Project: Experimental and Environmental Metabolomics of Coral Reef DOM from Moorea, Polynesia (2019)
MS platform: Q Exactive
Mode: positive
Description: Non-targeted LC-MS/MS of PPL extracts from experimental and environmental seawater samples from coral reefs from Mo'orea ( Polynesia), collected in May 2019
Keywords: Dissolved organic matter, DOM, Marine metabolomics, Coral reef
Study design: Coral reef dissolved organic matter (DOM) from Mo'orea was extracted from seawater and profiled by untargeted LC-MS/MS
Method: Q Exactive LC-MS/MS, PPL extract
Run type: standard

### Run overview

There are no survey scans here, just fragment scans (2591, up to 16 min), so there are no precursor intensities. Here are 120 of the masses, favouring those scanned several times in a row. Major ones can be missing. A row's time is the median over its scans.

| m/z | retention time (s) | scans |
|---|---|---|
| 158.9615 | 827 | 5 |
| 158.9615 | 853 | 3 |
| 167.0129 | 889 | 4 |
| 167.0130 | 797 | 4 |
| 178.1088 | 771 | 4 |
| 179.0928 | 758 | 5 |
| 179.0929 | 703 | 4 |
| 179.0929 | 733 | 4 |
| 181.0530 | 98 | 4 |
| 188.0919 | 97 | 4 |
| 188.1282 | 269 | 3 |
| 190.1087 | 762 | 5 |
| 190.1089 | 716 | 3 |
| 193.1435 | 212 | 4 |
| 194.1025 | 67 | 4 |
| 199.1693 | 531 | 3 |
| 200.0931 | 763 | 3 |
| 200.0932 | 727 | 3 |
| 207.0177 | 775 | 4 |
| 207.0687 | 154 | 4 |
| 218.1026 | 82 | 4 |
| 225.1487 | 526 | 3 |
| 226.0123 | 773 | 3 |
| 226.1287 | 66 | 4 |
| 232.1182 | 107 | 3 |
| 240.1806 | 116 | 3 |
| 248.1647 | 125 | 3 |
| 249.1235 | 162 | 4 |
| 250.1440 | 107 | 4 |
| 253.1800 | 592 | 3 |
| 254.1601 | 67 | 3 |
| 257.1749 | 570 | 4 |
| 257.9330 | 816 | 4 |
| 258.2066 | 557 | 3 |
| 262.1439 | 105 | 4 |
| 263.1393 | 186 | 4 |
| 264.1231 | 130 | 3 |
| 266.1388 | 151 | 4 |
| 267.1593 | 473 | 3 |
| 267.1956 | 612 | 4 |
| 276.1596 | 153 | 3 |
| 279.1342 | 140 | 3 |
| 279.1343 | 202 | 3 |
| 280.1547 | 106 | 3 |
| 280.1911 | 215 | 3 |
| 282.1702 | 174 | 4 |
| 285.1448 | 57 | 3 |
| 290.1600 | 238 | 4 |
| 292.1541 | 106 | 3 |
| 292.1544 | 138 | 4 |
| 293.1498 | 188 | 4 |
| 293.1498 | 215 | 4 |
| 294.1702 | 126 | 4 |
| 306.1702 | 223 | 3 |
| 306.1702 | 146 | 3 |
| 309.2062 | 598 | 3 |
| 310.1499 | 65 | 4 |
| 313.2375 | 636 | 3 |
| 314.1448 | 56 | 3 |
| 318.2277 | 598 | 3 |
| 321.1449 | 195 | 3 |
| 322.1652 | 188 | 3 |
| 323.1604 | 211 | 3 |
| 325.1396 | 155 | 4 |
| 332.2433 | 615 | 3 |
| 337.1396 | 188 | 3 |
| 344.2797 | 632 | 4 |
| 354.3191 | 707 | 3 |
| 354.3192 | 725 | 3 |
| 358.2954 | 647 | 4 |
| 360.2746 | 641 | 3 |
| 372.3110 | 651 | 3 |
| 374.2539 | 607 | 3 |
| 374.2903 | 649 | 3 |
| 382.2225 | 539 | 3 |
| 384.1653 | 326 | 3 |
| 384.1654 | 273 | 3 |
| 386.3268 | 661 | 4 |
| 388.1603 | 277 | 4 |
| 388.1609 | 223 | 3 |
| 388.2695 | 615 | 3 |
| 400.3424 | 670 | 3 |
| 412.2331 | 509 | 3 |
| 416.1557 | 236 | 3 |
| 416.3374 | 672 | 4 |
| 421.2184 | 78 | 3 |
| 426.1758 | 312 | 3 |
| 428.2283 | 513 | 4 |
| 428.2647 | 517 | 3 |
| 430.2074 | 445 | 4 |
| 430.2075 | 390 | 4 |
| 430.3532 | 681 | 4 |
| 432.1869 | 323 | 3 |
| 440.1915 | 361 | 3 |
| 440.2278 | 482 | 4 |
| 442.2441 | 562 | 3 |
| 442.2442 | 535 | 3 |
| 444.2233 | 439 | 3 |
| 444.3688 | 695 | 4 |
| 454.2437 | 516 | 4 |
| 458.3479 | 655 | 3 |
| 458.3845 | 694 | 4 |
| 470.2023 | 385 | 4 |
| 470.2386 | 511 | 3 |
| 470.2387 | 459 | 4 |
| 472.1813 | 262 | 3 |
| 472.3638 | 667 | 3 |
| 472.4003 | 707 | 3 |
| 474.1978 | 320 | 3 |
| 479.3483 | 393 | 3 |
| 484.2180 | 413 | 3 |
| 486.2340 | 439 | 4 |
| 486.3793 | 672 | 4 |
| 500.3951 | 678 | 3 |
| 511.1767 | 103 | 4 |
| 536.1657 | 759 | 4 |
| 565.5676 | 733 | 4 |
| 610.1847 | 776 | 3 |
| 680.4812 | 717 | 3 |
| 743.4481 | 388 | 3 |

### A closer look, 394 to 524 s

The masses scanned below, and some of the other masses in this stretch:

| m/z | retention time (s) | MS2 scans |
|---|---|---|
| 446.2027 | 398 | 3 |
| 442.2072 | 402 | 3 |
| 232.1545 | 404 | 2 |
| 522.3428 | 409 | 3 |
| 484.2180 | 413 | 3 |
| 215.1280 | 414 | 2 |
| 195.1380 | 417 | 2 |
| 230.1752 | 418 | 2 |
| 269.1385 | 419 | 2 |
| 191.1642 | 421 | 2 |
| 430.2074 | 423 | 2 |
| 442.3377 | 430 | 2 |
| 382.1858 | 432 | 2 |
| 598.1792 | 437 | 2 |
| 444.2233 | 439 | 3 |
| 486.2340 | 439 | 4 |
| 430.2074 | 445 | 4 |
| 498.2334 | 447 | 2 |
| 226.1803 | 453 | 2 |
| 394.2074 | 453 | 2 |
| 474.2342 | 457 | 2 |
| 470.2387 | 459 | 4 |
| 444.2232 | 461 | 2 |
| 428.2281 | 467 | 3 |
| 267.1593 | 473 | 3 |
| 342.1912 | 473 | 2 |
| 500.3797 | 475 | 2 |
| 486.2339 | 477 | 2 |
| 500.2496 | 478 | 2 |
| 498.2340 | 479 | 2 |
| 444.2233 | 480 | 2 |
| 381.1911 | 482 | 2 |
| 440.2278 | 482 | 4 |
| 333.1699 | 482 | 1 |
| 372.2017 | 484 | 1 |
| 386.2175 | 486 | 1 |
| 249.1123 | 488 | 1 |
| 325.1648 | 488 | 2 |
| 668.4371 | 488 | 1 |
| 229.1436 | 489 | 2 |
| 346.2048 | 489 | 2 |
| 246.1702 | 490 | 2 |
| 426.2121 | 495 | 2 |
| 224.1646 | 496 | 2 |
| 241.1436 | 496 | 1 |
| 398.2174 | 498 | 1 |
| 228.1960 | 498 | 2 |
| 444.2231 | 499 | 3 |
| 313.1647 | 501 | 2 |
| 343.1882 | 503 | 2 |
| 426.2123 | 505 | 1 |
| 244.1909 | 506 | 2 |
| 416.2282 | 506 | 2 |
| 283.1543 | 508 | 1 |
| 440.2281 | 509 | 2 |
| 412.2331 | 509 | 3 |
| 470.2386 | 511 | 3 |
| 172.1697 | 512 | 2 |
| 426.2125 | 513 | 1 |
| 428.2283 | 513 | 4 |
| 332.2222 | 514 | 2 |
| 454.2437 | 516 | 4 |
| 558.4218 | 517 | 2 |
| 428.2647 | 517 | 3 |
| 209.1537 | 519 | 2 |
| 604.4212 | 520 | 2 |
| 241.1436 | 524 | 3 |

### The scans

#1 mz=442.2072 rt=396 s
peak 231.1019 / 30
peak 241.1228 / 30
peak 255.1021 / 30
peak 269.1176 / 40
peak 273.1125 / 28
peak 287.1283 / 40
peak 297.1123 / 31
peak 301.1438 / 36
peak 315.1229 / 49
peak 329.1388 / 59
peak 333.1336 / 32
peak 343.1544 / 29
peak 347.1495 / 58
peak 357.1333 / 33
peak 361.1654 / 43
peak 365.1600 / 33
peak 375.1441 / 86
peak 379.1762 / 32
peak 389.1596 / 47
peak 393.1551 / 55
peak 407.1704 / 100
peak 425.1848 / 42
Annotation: Likely formula C21H28O9 ([M+NH4]+, ion C21H32NO9+).
Peak formulas, by exact mass: 231.1019 C14H15O3+ | 241.1228 C16H17O2+ | 297.1123 C18H17O4+ | 301.1438 C18H21O4+ | 315.1229 C18H19O5+ | 329.1388 C19H21O5+ | 333.1336 C18H21O6+ | 343.1544 C20H23O5+ | 347.1495 C19H23O6+ | 357.1333 C20H21O6+ | 361.1654 C20H25O6+ | 365.1600 C19H25O7+ | 375.1441 C20H23O7+ | 379.1762 C20H27O7+ | 389.1596 C21H25O7+ | 393.1551 C20H25O8+ | 407.1704 C21H27O8+

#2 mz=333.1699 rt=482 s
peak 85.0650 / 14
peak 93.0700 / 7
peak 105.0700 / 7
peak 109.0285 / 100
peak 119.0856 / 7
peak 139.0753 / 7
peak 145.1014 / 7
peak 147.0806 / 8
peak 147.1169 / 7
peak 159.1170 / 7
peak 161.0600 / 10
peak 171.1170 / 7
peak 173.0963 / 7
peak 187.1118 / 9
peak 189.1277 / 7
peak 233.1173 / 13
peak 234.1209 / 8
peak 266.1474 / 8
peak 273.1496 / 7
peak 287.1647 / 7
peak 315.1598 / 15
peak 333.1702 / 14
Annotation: Ion formula C19H25O5+; adduct and structure open.
Peak formulas, by exact mass: 85.0650 C5H9O+ | 93.0700 C7H9+ | 105.0700 C8H9+ | 109.0285 C6H5O2+ | 119.0856 C9H11+ | 139.0753 C8H11O2+ | 145.1014 C11H13+ | 147.0806 C10H11O+ | 147.1169 C11H15+ | 159.1170 C12H15+ | 161.0600 C10H9O2+ | 171.1170 C13H15+ | 173.0963 C12H13O+ | 187.1118 C13H15O+ | 189.1277 C13H17O+ | 233.1173 C14H17O3+ | 273.1496 C17H21O3+ | 287.1647 C18H23O3+ | 315.1598 C19H23O4+ | 333.1702 C19H25O5+ precursor

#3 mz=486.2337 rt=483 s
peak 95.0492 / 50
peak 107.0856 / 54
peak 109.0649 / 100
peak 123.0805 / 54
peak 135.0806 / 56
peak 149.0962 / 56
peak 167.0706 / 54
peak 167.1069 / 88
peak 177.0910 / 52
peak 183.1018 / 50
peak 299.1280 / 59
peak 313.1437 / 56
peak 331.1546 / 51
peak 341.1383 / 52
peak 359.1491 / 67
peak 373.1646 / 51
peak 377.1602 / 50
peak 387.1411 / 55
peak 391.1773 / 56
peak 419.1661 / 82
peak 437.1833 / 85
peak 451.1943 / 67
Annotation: Likely formula C23H32O10 ([M+NH4]+, ion C23H36NO10+).
Peak formulas, by exact mass: 95.0492 C6H7O+ | 107.0856 C8H11+ | 109.0649 C7H9O+ | 123.0805 C8H11O+ | 135.0806 C9H11O+ | 149.0962 C10H13O+ | 167.0706 C9H11O3+ | 167.1069 C10H15O2+ | 177.0910 C11H13O2+ | 183.1018 C10H15O3+ | 341.1383 C20H21O5+ | 359.1491 C20H23O6+ | 373.1646 C21H25O6+ | 377.1602 C20H25O7+

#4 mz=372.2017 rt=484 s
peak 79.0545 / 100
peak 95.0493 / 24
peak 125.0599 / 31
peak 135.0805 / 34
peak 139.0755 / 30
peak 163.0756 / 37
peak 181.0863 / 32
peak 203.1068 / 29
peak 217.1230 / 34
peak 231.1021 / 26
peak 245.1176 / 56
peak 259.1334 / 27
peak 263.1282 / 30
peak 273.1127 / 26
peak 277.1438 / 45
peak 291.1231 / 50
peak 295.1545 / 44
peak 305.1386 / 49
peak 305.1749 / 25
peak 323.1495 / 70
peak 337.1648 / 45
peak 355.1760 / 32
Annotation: Likely formula C18H26O7 ([M+NH4]+, ion C18H30NO7+).
Peak formulas, by exact mass: 79.0545 C6H7+ | 95.0493 C6H7O+ | 125.0599 C7H9O2+ | 135.0805 C9H11O+ | 139.0755 C8H11O2+ | 163.0756 C10H11O2+ | 181.0863 C10H13O3+ | 203.1068 C13H15O2+ | 245.1176 C15H17O3+ | 259.1334 C16H19O3+ | 263.1282 C15H19O4+ | 273.1127 C16H17O4+ | 277.1438 C16H21O4+ | 291.1231 C16H19O5+ | 295.1545 C16H23O5+ | 305.1386 C17H21O5+ | 323.1495 C17H23O6+ | 337.1648 C18H25O6+ | 355.1760 C18H27O7+

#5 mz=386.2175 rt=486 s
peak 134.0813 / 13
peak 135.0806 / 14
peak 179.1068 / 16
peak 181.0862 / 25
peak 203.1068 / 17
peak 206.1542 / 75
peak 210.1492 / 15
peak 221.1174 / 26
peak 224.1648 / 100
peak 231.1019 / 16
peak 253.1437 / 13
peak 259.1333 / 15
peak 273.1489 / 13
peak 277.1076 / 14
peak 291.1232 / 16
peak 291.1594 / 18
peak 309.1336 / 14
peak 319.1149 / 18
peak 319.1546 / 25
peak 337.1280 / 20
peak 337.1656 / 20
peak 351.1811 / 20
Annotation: Ion formula C19H32NO7+; adduct and structure open.
Peak formulas, by exact mass: 135.0806 C9H11O+ | 179.1068 C11H15O2+ | 181.0862 C10H13O3+ | 203.1068 C13H15O2+ | 206.1542 C13H20NO+ | 210.1492 C12H20NO2+ | 221.1174 C13H17O3+ | 224.1648 C13H22NO2+ | 253.1437 C14H21O4+ | 259.1333 C16H19O3+ | 273.1489 C17H21O3+ | 291.1232 C16H19O5+ | 291.1594 C17H23O4+ | 309.1336 C16H21O6+ | 319.1546 C18H23O5+ | 337.1656 C18H25O6+ | 351.1811 C19H27O6+

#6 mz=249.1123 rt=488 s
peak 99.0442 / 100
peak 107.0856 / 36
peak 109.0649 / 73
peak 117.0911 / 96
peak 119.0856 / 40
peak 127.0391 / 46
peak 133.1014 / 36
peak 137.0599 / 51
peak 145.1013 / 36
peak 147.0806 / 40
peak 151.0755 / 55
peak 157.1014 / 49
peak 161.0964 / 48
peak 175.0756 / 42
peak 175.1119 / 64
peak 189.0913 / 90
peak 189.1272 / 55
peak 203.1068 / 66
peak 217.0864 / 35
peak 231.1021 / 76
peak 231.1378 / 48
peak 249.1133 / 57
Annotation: Ion formula C14H17O4+; adduct and structure open.
Peak formulas, by exact mass: 99.0442 C5H7O2+ | 107.0856 C8H11+ | 109.0649 C7H9O+ | 117.0911 C6H13O2+ | 119.0856 C9H11+ | 127.0391 C6H7O3+ | 133.1014 C10H13+ | 137.0599 C8H9O2+ | 145.1013 C11H13+ | 147.0806 C10H11O+ | 151.0755 C9H11O2+ | 157.1014 C12H13+ | 161.0964 C11H13O+ | 175.0756 C11H11O2+ | 175.1119 C12H15O+ | 189.0913 C12H13O2+ | 203.1068 C13H15O2+ | 217.0864 C13H13O3+ | 231.1021 C14H15O3+ | 249.1133 C14H17O4+ precursor

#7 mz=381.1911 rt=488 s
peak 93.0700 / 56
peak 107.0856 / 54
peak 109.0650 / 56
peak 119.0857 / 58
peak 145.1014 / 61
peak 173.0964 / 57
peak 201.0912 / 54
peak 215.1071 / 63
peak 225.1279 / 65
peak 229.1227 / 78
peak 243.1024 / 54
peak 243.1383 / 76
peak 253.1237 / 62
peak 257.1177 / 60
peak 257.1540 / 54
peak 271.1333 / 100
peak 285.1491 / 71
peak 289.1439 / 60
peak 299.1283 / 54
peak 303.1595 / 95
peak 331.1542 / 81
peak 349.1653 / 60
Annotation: Likely formula C20H28O7 ([M+H]+, ion C20H29O7+).
Peak formulas, by exact mass: 93.0700 C7H9+ | 107.0856 C8H11+ | 109.0650 C7H9O+ | 119.0857 C9H11+ | 145.1014 C11H13+ | 173.0964 C12H13O+ | 201.0912 C13H13O2+ | 215.1071 C14H15O2+ | 229.1227 C15H17O2+ | 243.1383 C16H19O2+ | 257.1540 C17H21O2+ | 271.1333 C17H19O3+ | 285.1491 C18H21O3+ | 289.1439 C17H21O4+ | 299.1283 C18H19O4+ | 303.1595 C18H23O4+ | 331.1542 C19H23O5+ | 349.1653 C19H25O6+

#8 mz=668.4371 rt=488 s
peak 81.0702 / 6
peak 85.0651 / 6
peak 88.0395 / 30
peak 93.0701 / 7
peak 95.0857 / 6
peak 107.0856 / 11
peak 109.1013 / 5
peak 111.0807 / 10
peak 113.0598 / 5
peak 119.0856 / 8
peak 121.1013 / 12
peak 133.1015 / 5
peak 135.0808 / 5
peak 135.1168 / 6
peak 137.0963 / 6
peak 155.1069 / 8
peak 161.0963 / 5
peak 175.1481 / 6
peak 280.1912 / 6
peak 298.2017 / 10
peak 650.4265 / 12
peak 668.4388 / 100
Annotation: Ion formula C36H62NO10+; adduct and structure open.
Peak formulas, by exact mass: 81.0702 C6H9+ | 85.0651 C5H9O+ | 88.0395 C3H6NO2+ | 93.0701 C7H9+ | 95.0857 C7H11+ | 107.0856 C8H11+ | 109.1013 C8H13+ | 111.0807 C7H11O+ | 113.0598 C6H9O2+ | 119.0856 C9H11+ | 121.1013 C9H13+ | 133.1015 C10H13+ | 135.0808 C9H11O+ | 135.1168 C10H15+ | 137.0963 C9H13O+ | 155.1069 C9H15O2+ | 161.0963 C11H13O+ | 175.1481 C13H19+ | 280.1912 C16H26NO3+ | 298.2017 C16H28NO4+ | 650.4265 C36H60NO9+ | 668.4388 C36H62NO10+ precursor

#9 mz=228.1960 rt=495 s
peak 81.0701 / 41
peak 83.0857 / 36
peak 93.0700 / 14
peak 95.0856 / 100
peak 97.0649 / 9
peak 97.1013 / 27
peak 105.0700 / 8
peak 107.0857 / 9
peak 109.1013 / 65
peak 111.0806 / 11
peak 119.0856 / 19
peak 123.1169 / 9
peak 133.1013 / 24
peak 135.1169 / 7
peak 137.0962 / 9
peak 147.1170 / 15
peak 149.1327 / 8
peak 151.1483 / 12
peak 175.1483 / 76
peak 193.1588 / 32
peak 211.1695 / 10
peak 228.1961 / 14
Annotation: Ion formula C13H26NO2+; adduct and structure open.
Peak formulas, by exact mass: 81.0701 C6H9+ | 83.0857 C6H11+ | 93.0700 C7H9+ | 95.0856 C7H11+ | 97.0649 C6H9O+ | 97.1013 C7H13+ | 105.0700 C8H9+ | 107.0857 C8H11+ | 109.1013 C8H13+ | 111.0806 C7H11O+ | 119.0856 C9H11+ | 123.1169 C9H15+ | 133.1013 C10H13+ | 135.1169 C10H15+ | 147.1170 C11H15+ | 149.1327 C11H17+ | 151.1483 C11H19+ | 175.1483 C13H19+ | 193.1588 C13H21O+ | 211.1695 C13H23O2+ | 228.1961 C13H26NO2+ precursor

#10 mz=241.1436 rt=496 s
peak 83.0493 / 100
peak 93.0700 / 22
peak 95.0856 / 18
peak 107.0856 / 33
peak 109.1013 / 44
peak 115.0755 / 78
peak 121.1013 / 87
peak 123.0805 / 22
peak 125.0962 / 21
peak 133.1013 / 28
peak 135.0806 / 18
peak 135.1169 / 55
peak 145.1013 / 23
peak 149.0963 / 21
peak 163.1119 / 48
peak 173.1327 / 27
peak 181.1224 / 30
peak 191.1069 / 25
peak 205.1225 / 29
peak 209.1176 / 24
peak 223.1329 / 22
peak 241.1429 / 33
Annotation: Likely formula C13H20O4 ([M+H]+, ion C13H21O4+).
Peak formulas, by exact mass: 83.0493 C5H7O+ | 93.0700 C7H9+ | 95.0856 C7H11+ | 107.0856 C8H11+ | 109.1013 C8H13+ | 115.0755 C6H11O2+ | 121.1013 C9H13+ | 123.0805 C8H11O+ | 125.0962 C8H13O+ | 133.1013 C10H13+ | 135.0806 C9H11O+ | 135.1169 C10H15+ | 145.1013 C11H13+ | 149.0963 C10H13O+ | 163.1119 C11H15O+ | 181.1224 C11H17O2+ | 191.1069 C12H15O2+ | 205.1225 C13H17O2+ | 209.1176 C12H17O3+ | 223.1329 C13H19O3+ | 241.1429 C13H21O4+ precursor

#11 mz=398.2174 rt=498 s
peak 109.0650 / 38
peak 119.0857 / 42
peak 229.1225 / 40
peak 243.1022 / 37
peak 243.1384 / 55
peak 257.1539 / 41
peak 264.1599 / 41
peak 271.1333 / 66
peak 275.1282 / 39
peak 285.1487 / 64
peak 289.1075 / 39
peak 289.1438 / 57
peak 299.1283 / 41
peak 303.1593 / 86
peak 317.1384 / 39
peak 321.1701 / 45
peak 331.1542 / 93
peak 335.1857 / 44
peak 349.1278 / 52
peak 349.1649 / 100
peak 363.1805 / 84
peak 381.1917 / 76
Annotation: Ion formula C20H32NO7+; adduct and structure open.
Peak formulas, by exact mass: 109.0650 C7H9O+ | 119.0857 C9H11+ | 257.1539 C17H21O2+ | 264.1599 C15H22NO3+ | 271.1333 C17H19O3+ | 285.1487 C18H21O3+ | 289.1438 C17H21O4+ | 299.1283 C18H19O4+ | 303.1593 C18H23O4+ | 317.1384 C18H21O5+ | 321.1701 C18H25O5+ | 331.1542 C19H23O5+ | 335.1857 C19H27O5+ | 349.1649 C19H25O6+ | 363.1805 C20H27O6+ | 381.1917 C20H29O7+

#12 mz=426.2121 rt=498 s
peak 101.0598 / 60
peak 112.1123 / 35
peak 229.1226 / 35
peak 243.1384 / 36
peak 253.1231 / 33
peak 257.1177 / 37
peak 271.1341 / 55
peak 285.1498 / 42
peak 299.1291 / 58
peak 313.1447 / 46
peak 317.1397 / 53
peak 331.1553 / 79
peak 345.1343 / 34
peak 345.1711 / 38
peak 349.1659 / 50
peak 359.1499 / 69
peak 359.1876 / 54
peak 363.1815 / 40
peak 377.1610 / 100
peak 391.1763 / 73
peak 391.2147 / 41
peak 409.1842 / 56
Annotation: Ion formula C21H32NO8+; adduct and structure open.
Peak formulas, by exact mass: 101.0598 C5H9O2+ | 229.1226 C15H17O2+ | 243.1384 C16H19O2+ | 285.1498 C18H21O3+ | 299.1291 C18H19O4+ | 313.1447 C19H21O4+ | 317.1397 C18H21O5+ | 331.1553 C19H23O5+ | 345.1343 C19H21O6+ | 345.1711 C20H25O5+ | 349.1659 C19H25O6+ | 359.1499 C20H23O6+ | 363.1815 C20H27O6+ | 377.1610 C20H25O7+ | 391.1763 C21H27O7+

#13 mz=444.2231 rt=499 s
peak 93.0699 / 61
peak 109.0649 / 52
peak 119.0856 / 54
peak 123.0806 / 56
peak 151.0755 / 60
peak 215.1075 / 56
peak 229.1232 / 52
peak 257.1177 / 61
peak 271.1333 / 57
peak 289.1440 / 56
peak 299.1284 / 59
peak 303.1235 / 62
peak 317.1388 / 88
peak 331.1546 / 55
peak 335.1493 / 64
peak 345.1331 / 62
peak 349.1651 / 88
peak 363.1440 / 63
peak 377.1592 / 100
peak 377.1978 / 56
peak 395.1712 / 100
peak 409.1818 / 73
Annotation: Likely formula C21H30O9 ([M+NH4]+, ion C21H34NO9+).
Peak formulas, by exact mass: 93.0699 C7H9+ | 109.0649 C7H9O+ | 119.0856 C9H11+ | 123.0806 C8H11O+ | 151.0755 C9H11O2+ | 215.1075 C14H15O2+ | 229.1232 C15H17O2+ | 299.1284 C18H19O4+ | 317.1388 C18H21O5+ | 331.1546 C19H23O5+ | 335.1493 C18H23O6+ | 345.1331 C19H21O6+ | 349.1651 C19H25O6+ | 363.1440 C19H23O7+ | 377.1592 C20H25O7+ | 395.1712 C20H27O8+

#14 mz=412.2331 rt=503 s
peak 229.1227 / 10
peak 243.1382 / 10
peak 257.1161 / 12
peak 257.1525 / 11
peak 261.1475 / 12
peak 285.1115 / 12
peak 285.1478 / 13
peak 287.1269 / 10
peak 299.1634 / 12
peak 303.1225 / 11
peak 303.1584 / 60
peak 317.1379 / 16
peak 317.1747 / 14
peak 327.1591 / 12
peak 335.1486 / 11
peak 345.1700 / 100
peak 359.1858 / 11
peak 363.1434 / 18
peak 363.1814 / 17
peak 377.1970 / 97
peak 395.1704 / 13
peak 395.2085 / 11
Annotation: Likely formula C21H30O7 ([M+NH4]+, ion C21H34NO7+).
Peak formulas, by exact mass: 317.1379 C18H21O5+ | 317.1747 C19H25O4+ | 327.1591 C20H23O4+ | 335.1486 C18H23O6+ | 345.1700 C20H25O5+ | 359.1858 C21H27O5+ | 363.1814 C20H27O6+ | 377.1970 C21H29O6+

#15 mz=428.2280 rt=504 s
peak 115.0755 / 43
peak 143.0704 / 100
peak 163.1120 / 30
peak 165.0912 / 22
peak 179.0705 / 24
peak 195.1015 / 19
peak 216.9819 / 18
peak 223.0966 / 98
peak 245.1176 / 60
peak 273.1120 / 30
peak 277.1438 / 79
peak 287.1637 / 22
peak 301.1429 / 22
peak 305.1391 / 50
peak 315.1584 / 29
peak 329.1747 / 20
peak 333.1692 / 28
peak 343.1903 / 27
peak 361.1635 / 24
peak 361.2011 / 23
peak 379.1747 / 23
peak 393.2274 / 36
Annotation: Likely formula C21H30O8 ([M+NH4]+, ion C21H34NO8+).
Peak formulas, by exact mass: 115.0755 C6H11O2+ | 143.0704 C7H11O3+ | 163.1120 C11H15O+ | 165.0912 C10H13O2+ | 179.0705 C10H11O3+ | 195.1015 C11H15O3+ | 223.0966 C12H15O4+ | 277.1438 C16H21O4+ | 287.1637 C18H23O3+ | 301.1429 C18H21O4+ | 329.1747 C20H25O4+ | 333.1692 C19H25O5+ | 379.1747 C20H27O7+

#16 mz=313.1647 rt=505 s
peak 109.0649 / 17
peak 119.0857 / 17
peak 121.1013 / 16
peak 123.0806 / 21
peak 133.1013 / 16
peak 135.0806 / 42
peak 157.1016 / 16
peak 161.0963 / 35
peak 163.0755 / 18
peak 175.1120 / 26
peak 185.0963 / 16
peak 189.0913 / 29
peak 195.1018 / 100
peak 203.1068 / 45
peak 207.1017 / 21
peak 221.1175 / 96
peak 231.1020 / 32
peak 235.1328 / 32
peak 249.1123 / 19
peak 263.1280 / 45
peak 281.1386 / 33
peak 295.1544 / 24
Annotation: Likely formula C16H24O6 ([M+H]+, ion C16H25O6+).
Peak formulas, by exact mass: 109.0649 C7H9O+ | 119.0857 C9H11+ | 121.1013 C9H13+ | 123.0806 C8H11O+ | 133.1013 C10H13+ | 135.0806 C9H11O+ | 157.1016 C12H13+ | 161.0963 C11H13O+ | 163.0755 C10H11O2+ | 175.1120 C12H15O+ | 185.0963 C13H13O+ | 195.1018 C11H15O3+ | 203.1068 C13H15O2+ | 207.1017 C12H15O3+ | 221.1175 C13H17O3+ | 231.1020 C14H15O3+ | 235.1328 C14H19O3+ | 249.1123 C14H17O4+ | 263.1280 C15H19O4+ | 281.1386 C15H21O5+ | 295.1544 C16H23O5+

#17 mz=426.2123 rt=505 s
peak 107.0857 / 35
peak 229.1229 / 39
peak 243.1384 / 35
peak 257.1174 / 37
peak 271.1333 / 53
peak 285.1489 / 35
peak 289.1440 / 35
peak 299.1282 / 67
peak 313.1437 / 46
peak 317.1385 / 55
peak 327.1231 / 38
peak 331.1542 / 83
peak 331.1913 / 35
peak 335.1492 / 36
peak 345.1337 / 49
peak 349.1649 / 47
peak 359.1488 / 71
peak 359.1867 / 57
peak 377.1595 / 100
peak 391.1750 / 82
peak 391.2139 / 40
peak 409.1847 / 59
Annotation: Likely formula C21H28O8 ([M+NH4]+, ion C21H32NO8+).
Peak formulas, by exact mass: 107.0857 C8H11+ | 229.1229 C15H17O2+ | 243.1384 C16H19O2+ | 285.1489 C18H21O3+ | 289.1440 C17H21O4+ | 299.1282 C18H19O4+ | 313.1437 C19H21O4+ | 317.1385 C18H21O5+ | 327.1231 C19H19O5+ | 331.1542 C19H23O5+ | 331.1913 C20H27O4+ | 335.1492 C18H23O6+ | 345.1337 C19H21O6+ | 349.1649 C19H25O6+ | 359.1488 C20H23O6+ | 377.1595 C20H25O7+ | 391.1750 C21H27O7+

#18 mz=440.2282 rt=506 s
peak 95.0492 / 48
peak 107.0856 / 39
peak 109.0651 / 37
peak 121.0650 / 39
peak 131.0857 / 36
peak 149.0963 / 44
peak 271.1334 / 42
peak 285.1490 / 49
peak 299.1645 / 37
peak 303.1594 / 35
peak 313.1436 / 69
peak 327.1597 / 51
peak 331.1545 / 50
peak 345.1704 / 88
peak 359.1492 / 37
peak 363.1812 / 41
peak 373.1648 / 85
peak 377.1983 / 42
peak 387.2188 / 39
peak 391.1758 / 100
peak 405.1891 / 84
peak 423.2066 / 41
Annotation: Likely formula C22H30O8 ([M+NH4]+, ion C22H34NO8+).
Peak formulas, by exact mass: 95.0492 C6H7O+ | 107.0856 C8H11+ | 109.0651 C7H9O+ | 121.0650 C8H9O+ | 131.0857 C10H11+ | 149.0963 C10H13O+ | 299.1645 C19H23O3+ | 303.1594 C18H23O4+ | 313.1436 C19H21O4+ | 327.1597 C20H23O4+ | 331.1545 C19H23O5+ | 345.1704 C20H25O5+ | 359.1492 C20H23O6+ | 363.1812 C20H27O6+ | 373.1648 C21H25O6+ | 391.1758 C21H27O7+

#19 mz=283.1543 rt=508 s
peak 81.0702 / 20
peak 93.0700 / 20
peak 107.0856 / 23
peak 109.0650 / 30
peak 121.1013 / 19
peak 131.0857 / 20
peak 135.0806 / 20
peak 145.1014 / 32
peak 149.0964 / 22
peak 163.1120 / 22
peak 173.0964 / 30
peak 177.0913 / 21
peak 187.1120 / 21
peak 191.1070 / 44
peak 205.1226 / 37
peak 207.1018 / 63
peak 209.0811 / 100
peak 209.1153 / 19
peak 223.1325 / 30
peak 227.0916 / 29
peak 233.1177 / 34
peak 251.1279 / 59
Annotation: Ion formula C15H23O5+; adduct and structure open.
Peak formulas, by exact mass: 81.0702 C6H9+ | 93.0700 C7H9+ | 107.0856 C8H11+ | 109.0650 C7H9O+ | 121.1013 C9H13+ | 131.0857 C10H11+ | 135.0806 C9H11O+ | 145.1014 C11H13+ | 149.0964 C10H13O+ | 163.1120 C11H15O+ | 173.0964 C12H13O+ | 177.0913 C11H13O2+ | 187.1120 C13H15O+ | 191.1070 C12H15O2+ | 205.1226 C13H17O2+ | 207.1018 C12H15O3+ | 209.0811 C11H13O4+ | 223.1325 C13H19O3+ | 227.0916 C11H15O5+ | 233.1177 C14H17O3+ | 251.1279 C14H19O4+

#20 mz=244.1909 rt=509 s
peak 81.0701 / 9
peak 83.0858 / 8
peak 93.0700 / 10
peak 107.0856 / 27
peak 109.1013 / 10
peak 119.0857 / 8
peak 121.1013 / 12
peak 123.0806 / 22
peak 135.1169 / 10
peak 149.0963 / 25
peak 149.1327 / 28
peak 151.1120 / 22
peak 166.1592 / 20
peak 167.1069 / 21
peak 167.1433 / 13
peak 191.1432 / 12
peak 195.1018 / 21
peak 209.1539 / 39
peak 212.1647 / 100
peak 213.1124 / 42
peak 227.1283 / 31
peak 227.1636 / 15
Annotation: Ion formula C13H26NO3+; adduct and structure open.
Peak formulas, by exact mass: 81.0701 C6H9+ | 83.0858 C6H11+ | 93.0700 C7H9+ | 107.0856 C8H11+ | 109.1013 C8H13+ | 119.0857 C9H11+ | 121.1013 C9H13+ | 123.0806 C8H11O+ | 135.1169 C10H15+ | 149.0963 C10H13O+ | 149.1327 C11H17+ | 151.1120 C10H15O+ | 166.1592 C11H20N+ | 167.1069 C10H15O2+ | 167.1433 C11H19O+ | 191.1432 C13H19O+ | 209.1539 C13H21O2+ | 212.1647 C12H22NO2+ | 227.1636 C13H23O3+

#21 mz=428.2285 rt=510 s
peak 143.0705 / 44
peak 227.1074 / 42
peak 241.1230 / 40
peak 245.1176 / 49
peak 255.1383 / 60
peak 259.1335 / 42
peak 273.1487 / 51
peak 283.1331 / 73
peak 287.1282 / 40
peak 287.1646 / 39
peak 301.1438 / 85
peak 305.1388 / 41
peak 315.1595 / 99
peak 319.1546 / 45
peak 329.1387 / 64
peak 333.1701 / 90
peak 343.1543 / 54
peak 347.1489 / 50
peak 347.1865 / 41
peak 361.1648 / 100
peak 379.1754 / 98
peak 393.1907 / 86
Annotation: Likely formula C21H30O8 ([M+NH4]+, ion C21H34NO8+).
Peak formulas, by exact mass: 143.0705 C7H11O3+ | 227.1074 C15H15O2+ | 283.1331 C18H19O3+ | 287.1646 C18H23O3+ | 301.1438 C18H21O4+ | 315.1595 C19H23O4+ | 319.1546 C18H23O5+ | 329.1387 C19H21O5+ | 333.1701 C19H25O5+ | 343.1543 C20H23O5+ | 347.1489 C19H23O6+ | 347.1865 C20H27O5+ | 361.1648 C20H25O6+ | 379.1754 C20H27O7+ | 393.1907 C21H29O7+

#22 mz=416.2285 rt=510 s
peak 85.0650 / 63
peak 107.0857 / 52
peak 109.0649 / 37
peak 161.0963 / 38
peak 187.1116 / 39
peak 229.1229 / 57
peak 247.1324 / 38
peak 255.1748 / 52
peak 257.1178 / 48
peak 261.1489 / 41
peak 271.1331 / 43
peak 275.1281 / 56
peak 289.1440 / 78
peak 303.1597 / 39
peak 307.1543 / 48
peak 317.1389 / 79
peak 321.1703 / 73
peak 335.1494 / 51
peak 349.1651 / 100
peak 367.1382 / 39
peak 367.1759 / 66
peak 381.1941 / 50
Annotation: Likely formula C20H30O8 ([M+NH4]+, ion C20H34NO8+).
Peak formulas, by exact mass: 85.0650 C5H9O+ | 107.0857 C8H11+ | 109.0649 C7H9O+ | 161.0963 C11H13O+ | 187.1116 C13H15O+ | 255.1748 C18H23O+ | 271.1331 C17H19O3+ | 289.1440 C17H21O4+ | 303.1597 C18H23O4+ | 307.1543 C17H23O5+ | 317.1389 C18H21O5+ | 321.1703 C18H25O5+ | 335.1494 C18H23O6+ | 349.1651 C19H25O6+ | 367.1759 C19H27O7+

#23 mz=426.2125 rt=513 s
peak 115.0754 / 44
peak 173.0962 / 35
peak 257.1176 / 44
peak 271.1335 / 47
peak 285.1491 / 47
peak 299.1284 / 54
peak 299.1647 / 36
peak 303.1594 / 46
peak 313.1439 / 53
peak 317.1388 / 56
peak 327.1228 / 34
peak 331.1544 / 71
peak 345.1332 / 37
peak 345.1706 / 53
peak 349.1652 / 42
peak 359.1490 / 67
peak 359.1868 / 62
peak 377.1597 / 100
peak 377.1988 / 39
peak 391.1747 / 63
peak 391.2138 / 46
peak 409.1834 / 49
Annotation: Likely formula C21H28O8 ([M+NH4]+, ion C21H32NO8+).
Peak formulas, by exact mass: 115.0754 C6H11O2+ | 173.0962 C12H13O+ | 285.1491 C18H21O3+ | 299.1284 C18H19O4+ | 299.1647 C19H23O3+ | 303.1594 C18H23O4+ | 313.1439 C19H21O4+ | 317.1388 C18H21O5+ | 327.1228 C19H19O5+ | 331.1544 C19H23O5+ | 345.1332 C19H21O6+ | 345.1706 C20H25O5+ | 349.1652 C19H25O6+ | 359.1490 C20H23O6+ | 377.1597 C20H25O7+ | 391.1747 C21H27O7+

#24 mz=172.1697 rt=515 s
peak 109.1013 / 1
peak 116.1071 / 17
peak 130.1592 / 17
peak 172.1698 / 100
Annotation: Likely formula C10H21NO ([M+H]+, ion C10H22NO+). Likely class: Carboxylic acids and derivatives.
Structure candidates for C10H21NO [M+H]+, most likely first: N,N-Dibutylacetamide, CCCCN(CCCC)C(C)=O: 17% | not listed: 83%
Peak formulas, by exact mass: 109.1013 C8H13+ | 116.1071 C6H14NO+ | 130.1592 C8H20N+ | 172.1698 C10H22NO+ precursor

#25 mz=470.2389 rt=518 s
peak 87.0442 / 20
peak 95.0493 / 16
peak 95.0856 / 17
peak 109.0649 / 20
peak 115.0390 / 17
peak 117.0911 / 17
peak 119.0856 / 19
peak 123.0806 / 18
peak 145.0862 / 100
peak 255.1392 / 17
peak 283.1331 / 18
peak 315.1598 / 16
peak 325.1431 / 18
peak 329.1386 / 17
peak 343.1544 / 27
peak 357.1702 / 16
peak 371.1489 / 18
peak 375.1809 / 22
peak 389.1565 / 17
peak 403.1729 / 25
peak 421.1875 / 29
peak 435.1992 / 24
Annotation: Likely formula C23H32O9 ([M+NH4]+, ion C23H36NO9+).
Peak formulas, by exact mass: 87.0442 C4H7O2+ | 95.0493 C6H7O+ | 95.0856 C7H11+ | 109.0649 C7H9O+ | 115.0390 C5H7O3+ | 117.0911 C6H13O2+ | 119.0856 C9H11+ | 123.0806 C8H11O+ | 145.0862 C7H13O3+ | 255.1392 C17H19O2+ | 325.1431 C20H21O4+ | 343.1544 C20H23O5+ | 357.1702 C21H25O5+ | 371.1489 C21H23O6+ | 375.1809 C21H27O6+

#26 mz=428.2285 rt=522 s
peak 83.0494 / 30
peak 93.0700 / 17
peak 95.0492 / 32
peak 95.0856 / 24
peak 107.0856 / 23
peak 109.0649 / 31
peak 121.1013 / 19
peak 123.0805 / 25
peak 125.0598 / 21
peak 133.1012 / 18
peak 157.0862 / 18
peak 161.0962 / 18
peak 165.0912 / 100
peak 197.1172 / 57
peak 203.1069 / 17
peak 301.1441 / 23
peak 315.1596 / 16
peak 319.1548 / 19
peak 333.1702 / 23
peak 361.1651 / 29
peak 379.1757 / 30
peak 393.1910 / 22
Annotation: Likely formula C21H30O8 ([M+NH4]+, ion C21H34NO8+).
Peak formulas, by exact mass: 83.0494 C5H7O+ | 93.0700 C7H9+ | 95.0492 C6H7O+ | 95.0856 C7H11+ | 107.0856 C8H11+ | 109.0649 C7H9O+ | 121.1013 C9H13+ | 123.0805 C8H11O+ | 125.0598 C7H9O2+ | 133.1012 C10H13+ | 157.0862 C8H13O3+ | 161.0962 C11H13O+ | 165.0912 C10H13O2+ | 197.1172 C11H17O3+ | 203.1069 C13H15O2+ | 301.1441 C18H21O4+ | 315.1596 C19H23O4+ | 319.1548 C18H23O5+ | 333.1702 C19H25O5+ | 361.1651 C20H25O6+ | 379.1757 C20H27O7+ | 393.1910 C21H29O7+

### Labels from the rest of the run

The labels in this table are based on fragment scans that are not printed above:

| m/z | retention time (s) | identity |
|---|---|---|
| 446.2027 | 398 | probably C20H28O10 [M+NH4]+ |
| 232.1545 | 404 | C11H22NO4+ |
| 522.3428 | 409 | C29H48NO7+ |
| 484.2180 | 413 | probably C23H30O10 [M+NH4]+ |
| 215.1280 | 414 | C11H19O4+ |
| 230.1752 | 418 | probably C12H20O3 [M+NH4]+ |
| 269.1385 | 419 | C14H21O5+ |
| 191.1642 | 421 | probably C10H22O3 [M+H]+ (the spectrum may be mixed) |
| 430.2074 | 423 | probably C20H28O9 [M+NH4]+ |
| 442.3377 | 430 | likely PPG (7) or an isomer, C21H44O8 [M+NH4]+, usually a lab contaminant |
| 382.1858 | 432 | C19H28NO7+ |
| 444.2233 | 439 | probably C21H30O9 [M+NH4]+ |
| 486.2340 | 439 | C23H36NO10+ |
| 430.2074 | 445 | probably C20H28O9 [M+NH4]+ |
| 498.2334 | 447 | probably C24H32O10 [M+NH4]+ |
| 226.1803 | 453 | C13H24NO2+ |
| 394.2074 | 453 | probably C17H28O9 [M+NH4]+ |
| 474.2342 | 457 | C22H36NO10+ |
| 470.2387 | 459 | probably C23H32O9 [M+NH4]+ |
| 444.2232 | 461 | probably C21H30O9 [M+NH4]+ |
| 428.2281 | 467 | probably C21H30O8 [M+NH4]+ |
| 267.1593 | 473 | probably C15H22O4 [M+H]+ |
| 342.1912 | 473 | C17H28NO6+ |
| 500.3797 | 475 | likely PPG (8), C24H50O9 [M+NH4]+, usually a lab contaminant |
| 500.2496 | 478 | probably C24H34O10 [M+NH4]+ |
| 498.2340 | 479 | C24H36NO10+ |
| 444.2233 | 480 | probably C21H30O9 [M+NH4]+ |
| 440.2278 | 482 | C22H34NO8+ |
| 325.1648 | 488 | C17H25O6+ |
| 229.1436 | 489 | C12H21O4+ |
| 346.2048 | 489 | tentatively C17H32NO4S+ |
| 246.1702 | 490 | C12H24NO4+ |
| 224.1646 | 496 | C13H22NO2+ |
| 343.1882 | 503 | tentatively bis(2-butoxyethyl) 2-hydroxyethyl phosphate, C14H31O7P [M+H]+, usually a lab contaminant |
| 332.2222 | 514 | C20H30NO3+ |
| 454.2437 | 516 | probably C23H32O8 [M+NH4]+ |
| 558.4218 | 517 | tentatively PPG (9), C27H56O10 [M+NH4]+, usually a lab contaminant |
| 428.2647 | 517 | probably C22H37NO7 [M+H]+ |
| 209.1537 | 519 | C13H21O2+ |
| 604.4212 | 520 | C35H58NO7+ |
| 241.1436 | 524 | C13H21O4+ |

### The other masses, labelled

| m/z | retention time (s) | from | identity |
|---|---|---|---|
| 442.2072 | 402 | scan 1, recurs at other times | probably C21H28O9 [M+NH4]+ (perhaps background, or a peak's tail) |
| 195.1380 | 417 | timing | probably [M+H-H2O]+ of the molecule that gives 230.1752 (C12H20O3) |
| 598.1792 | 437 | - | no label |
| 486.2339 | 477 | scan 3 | probably C23H32O10 [M+NH4]+ |
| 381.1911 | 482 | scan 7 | probably C20H28O7 [M+H]+ |
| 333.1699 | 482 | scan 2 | C19H25O5+ |
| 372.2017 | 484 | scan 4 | probably C18H26O7 [M+NH4]+ |
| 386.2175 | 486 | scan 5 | C19H32NO7+ |
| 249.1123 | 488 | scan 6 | C14H17O4+ |
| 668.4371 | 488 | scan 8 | C36H62NO10+ |
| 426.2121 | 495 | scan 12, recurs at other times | C21H32NO8+ (perhaps background, or a peak's tail) |
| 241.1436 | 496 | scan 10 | probably C13H20O4 [M+H]+ |
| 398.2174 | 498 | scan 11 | C20H32NO7+ |
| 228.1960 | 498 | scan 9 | C13H26NO2+ |
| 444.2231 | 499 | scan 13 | probably C21H30O9 [M+NH4]+ |
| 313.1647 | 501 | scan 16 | probably C16H24O6 [M+H]+ |
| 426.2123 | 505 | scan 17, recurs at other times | probably C21H28O8 [M+NH4]+ (perhaps background, or a peak's tail) |
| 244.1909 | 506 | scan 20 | C13H26NO3+ |
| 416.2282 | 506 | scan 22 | probably C20H30O8 [M+NH4]+ |
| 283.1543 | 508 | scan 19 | C15H23O5+ |
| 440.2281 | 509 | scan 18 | probably C22H30O8 [M+NH4]+ |
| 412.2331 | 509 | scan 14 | probably C21H30O7 [M+NH4]+ |
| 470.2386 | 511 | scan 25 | probably C23H32O9 [M+NH4]+ |
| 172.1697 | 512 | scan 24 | probably C10H21NO [M+H]+ |
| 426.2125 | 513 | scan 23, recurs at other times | probably C21H28O8 [M+NH4]+ (perhaps background, or a peak's tail) |
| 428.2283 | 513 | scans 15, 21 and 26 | probably C21H30O8 [M+NH4]+ |

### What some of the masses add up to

- At 418 s, 2 masses probably come from one molecule, C12H20O3: 230.1752 [M+NH4]+ and 195.1380 [M+H-H2O]+.